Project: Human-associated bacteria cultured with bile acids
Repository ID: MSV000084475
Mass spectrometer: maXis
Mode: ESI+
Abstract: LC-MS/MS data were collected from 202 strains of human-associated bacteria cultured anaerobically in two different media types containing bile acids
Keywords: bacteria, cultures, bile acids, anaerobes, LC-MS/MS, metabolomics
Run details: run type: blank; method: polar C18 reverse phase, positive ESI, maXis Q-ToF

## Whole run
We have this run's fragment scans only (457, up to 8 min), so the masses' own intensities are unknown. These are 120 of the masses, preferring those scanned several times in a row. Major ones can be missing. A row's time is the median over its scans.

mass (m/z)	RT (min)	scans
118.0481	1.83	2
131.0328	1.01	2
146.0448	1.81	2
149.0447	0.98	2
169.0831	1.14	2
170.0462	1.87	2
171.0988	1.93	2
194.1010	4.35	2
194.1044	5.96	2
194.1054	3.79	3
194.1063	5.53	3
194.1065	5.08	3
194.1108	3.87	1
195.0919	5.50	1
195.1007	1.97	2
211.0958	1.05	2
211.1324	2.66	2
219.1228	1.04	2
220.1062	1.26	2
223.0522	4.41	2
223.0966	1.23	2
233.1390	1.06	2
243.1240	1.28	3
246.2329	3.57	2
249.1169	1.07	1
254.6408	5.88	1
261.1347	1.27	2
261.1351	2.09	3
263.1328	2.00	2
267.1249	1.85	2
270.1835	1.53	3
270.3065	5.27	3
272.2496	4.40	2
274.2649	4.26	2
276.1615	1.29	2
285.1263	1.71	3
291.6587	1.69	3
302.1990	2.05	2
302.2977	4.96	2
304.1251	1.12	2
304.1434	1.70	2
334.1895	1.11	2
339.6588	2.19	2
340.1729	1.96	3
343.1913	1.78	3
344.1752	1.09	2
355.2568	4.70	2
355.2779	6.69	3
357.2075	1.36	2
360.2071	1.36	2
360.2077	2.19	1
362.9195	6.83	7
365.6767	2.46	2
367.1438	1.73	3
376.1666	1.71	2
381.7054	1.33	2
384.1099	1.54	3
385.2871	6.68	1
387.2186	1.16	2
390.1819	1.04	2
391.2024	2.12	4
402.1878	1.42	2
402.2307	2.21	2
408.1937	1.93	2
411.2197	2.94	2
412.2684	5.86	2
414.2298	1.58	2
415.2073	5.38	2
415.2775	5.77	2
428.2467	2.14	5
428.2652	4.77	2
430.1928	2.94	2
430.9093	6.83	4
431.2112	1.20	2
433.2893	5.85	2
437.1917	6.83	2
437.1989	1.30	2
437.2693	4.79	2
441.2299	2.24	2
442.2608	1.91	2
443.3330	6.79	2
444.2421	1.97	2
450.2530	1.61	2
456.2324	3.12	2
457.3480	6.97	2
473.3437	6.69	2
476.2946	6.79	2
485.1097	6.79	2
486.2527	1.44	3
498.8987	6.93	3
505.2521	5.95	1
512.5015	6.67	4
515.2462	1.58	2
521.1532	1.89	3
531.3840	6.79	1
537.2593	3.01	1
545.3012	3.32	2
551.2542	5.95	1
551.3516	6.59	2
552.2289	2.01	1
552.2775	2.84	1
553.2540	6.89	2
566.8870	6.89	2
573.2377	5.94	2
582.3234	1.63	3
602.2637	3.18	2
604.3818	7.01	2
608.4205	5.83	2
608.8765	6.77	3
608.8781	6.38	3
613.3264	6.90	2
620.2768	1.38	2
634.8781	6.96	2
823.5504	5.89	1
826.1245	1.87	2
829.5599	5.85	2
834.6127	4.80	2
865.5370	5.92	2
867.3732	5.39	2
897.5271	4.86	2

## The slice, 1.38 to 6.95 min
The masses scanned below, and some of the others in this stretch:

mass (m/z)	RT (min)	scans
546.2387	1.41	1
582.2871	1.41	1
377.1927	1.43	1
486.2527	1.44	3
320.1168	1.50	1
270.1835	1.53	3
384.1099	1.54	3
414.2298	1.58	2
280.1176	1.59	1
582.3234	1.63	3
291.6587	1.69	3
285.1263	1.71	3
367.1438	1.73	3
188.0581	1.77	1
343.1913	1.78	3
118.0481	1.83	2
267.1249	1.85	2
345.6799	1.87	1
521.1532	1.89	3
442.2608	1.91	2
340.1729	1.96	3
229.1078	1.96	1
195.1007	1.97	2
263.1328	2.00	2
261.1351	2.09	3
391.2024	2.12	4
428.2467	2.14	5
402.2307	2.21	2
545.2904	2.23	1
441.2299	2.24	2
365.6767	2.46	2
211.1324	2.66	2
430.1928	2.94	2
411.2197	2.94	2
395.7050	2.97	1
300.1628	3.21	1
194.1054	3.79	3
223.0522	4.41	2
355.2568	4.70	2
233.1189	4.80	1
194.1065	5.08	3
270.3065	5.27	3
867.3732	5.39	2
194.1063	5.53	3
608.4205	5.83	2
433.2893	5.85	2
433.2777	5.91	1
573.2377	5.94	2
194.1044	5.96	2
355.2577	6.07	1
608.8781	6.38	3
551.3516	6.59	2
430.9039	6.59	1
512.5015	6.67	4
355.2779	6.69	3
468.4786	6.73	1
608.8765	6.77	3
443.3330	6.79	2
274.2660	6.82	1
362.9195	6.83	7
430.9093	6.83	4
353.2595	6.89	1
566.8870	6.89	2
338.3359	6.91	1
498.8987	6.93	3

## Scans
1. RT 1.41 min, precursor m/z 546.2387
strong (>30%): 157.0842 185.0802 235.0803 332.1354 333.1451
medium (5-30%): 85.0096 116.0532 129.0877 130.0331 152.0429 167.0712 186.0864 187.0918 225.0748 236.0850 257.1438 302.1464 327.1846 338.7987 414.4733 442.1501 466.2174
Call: Best ion formula, uncertain: C22H36N5O11+. A better scan would help confirm this. (p = 0.53).
Peak assignments: 167.0712 C9H11O3+ | 185.0802 C9H13O4+ | 225.0748 C11H13O5+ | 235.0803 C9H15O7+ | 302.1464 C11H20N5O5+ | 327.1846 C20H25NO3+• | 332.1354 C14H22NO8+ | 333.1451 C17H21N2O5+ | 442.1501 C21H22N4O7+•

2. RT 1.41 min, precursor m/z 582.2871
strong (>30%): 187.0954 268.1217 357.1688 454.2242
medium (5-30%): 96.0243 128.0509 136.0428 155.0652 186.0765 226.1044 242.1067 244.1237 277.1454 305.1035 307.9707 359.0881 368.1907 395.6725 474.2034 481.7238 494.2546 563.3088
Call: Best ion formula, uncertain: C25H40N7O9+. A better scan would help confirm this. (p = 0.64).
Peak assignments: 244.1237 C5H18N5O6+ | 268.1217 C16H16N2O2+• | 277.1454 C17H17N4+ | 454.2242 C15H32N7O9+ | 494.2546 C18H36N7O9+

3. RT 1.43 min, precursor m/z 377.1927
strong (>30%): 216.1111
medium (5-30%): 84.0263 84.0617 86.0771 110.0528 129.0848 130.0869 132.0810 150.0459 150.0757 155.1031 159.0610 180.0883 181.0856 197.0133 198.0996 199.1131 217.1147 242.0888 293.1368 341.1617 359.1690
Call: Best ion formula, uncertain: C16H29N2O8+. A better scan would help confirm this.

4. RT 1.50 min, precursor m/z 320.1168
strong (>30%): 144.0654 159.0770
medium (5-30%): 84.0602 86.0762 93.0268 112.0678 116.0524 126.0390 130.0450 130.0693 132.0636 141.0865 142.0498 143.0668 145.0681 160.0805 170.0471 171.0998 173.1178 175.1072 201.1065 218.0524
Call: Fragments with one fitting formula: 173.1178 C9H17O3+, 144.0654 C6H10NO3+, 142.0498 C6H8NO3+. No confident formula. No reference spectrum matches.

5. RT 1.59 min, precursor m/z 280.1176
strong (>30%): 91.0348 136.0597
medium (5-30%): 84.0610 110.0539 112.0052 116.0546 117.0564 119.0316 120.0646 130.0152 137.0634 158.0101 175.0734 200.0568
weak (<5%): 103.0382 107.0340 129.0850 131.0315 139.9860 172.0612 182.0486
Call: Best ion formula, uncertain: C14H18NO5+. A better scan would help confirm this.

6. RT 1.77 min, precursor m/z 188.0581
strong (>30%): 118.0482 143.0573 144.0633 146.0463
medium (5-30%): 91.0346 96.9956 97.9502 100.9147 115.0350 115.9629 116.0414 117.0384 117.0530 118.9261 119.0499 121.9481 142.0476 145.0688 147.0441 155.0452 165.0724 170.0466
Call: Precursor loses H2O to 170.0466, C2H2O to 146.0463. No confident formula. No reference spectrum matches.

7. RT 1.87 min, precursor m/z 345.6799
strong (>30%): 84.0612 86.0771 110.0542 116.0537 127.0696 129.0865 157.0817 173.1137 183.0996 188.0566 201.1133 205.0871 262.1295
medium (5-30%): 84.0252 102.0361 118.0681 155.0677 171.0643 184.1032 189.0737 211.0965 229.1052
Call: No confident formula. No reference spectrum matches.

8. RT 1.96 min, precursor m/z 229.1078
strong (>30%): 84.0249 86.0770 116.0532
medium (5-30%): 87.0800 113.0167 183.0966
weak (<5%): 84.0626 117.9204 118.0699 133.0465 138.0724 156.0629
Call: Best ion formula, uncertain: C11H17O5+. May be an in-source fragment. Much of the strong signal is not assigned to this ion.

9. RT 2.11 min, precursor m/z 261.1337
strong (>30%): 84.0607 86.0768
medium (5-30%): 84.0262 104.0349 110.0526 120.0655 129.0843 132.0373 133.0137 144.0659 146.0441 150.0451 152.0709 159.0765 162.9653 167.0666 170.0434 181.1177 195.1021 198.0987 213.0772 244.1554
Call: Fragments with one fitting formula: 152.0709 C8H10NO2+. No confident formula. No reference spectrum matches.

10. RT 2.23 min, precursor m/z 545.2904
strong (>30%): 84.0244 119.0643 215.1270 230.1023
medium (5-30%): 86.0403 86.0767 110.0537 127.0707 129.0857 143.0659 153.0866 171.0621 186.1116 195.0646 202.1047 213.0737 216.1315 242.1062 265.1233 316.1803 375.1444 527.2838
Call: Best ion formula, uncertain: C23H41N6O9+. A better scan would help confirm this. (p = 0.73).
Peak assignments: 153.0866 C4H13N2O4+ | 186.1116 C9H16NO3+ | 195.0646 C10H11O4+ | 213.0737 C6H9N6O3+ | 215.1270 C11H19O4+ | 265.1233 C18H17O2+ | 527.2838 C23H39N6O8+

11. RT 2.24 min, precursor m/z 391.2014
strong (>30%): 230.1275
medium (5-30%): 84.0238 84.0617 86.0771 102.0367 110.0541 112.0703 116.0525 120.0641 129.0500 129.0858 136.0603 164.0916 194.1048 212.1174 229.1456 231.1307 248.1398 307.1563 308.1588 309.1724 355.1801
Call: Precursor loses 2 H2O to 355.1801. Formula candidates: C16H31N4O5S+ 0.09. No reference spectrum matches.

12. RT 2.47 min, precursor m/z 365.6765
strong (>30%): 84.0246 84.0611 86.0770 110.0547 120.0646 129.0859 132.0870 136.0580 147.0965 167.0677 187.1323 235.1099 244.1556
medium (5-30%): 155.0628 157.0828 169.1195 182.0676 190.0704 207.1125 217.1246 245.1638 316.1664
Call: Fragments with one fitting formula: 120.0646 C4H10NO3+. No confident formula. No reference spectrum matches.

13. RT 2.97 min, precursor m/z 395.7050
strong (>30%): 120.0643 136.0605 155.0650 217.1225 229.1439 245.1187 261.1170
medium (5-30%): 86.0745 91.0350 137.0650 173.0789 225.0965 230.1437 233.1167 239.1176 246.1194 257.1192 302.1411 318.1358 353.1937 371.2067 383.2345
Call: No confident formula. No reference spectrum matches.

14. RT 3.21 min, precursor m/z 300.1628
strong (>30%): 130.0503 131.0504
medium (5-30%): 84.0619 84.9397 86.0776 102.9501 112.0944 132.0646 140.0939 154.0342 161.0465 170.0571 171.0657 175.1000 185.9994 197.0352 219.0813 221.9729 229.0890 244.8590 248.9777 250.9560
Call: Fragments with one fitting formula: 132.0646 C5H10NO3+, 130.0503 C5H8NO3+. No confident formula. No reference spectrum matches.

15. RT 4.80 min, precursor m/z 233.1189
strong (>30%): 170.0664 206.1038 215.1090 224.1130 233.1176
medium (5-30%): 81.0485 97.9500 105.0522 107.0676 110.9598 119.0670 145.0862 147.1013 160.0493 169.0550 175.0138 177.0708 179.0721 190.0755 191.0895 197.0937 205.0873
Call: Precursor loses H2O to 215.1090, C2H4 to 205.0873. Fragments with one fitting formula: 145.0862 C7H13O3+. No confident formula. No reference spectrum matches.

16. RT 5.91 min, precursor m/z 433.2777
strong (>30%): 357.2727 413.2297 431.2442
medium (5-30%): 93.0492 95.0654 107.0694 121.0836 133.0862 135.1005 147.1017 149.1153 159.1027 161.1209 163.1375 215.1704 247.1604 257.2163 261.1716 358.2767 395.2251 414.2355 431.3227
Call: Fragments with one fitting formula: 147.1017 C7H15O3+, 133.0862 C6H13O3+, 107.0694 C4H11O3+. No confident formula. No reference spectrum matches.

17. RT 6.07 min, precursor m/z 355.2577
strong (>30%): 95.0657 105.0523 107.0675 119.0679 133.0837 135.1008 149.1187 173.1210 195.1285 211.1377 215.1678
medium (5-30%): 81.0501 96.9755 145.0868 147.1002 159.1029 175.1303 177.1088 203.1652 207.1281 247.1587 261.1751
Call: Fragments with one fitting formula: 145.0868 C7H13O3+, 135.1008 C6H15O3+. No confident formula. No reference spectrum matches.

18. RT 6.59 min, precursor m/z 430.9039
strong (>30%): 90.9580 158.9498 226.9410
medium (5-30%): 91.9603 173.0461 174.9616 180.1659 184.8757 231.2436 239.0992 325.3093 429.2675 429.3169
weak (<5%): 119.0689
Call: Likely inorganic or metal-containing ion. (p = 0.80)

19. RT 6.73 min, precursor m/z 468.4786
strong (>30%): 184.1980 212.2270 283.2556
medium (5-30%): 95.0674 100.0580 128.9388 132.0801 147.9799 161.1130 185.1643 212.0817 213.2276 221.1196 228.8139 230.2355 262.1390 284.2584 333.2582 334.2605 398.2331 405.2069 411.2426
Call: Best ion formula, uncertain: C30H62NO2+. A better scan would help confirm this. Much of the strong signal is not assigned to this ion.

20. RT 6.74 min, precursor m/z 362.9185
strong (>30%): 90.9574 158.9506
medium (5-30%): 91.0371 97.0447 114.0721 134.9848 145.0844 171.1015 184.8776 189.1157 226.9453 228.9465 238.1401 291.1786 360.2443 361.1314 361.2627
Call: Likely inorganic or metal-containing ion. (p = 0.80)

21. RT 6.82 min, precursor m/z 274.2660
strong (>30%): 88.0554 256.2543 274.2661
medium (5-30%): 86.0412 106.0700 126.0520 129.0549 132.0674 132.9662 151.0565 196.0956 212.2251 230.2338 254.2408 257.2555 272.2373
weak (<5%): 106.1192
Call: Precursor loses H2O to 256.2543. No confident formula. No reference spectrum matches.

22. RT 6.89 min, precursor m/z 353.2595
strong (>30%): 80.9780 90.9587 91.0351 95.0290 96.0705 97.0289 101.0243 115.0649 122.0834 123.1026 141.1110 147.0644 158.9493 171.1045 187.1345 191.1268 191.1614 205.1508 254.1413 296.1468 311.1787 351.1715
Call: Fragments with one fitting formula: 97.0289 C5H5O2+. No confident formula. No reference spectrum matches.

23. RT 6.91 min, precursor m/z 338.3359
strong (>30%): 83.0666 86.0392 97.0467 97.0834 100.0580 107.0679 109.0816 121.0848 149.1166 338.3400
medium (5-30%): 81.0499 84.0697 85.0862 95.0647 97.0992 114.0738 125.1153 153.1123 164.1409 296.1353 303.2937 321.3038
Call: No confident formula. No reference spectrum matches.

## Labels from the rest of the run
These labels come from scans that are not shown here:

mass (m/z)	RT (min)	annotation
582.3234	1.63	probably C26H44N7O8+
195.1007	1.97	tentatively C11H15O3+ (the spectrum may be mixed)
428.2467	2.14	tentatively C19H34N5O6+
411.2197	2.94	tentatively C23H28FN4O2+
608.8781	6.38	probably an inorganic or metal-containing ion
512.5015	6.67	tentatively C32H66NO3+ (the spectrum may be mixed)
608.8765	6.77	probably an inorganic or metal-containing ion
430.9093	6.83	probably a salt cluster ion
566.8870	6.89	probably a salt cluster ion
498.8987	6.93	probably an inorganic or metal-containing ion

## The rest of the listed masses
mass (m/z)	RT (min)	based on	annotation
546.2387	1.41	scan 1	tentatively C22H36N5O11+
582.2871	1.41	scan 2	tentatively C25H40N7O9+
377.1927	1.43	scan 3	tentatively C16H29N2O8+
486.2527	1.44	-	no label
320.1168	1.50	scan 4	no label
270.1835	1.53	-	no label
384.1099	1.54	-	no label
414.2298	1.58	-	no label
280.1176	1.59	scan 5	tentatively C14H18NO5+
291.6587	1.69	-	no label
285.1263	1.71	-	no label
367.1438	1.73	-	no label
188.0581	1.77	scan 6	no label
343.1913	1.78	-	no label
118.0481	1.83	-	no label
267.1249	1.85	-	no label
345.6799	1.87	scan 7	no label
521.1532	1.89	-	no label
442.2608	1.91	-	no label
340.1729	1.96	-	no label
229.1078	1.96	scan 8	tentatively C11H17O5+ (the spectrum may be mixed)
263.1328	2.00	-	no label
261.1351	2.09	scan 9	no label
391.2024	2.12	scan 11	no label
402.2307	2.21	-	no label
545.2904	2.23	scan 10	tentatively C23H41N6O9+
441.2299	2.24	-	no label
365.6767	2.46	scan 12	no label
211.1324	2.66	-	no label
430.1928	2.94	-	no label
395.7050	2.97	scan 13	no label
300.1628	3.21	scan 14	no label
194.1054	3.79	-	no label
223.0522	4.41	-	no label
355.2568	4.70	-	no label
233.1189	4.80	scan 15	no label
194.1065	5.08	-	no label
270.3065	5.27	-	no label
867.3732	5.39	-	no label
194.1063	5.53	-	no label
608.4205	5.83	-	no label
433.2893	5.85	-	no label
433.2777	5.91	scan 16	no label
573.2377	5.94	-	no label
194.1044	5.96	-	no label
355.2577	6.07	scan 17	no label
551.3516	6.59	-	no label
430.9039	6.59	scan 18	probably an inorganic or metal-containing ion
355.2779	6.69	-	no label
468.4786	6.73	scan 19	tentatively C30H62NO2+ (the spectrum may be mixed)
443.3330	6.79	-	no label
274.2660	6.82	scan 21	no label
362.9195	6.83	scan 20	probably an inorganic or metal-containing ion
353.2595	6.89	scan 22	no label
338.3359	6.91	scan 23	no label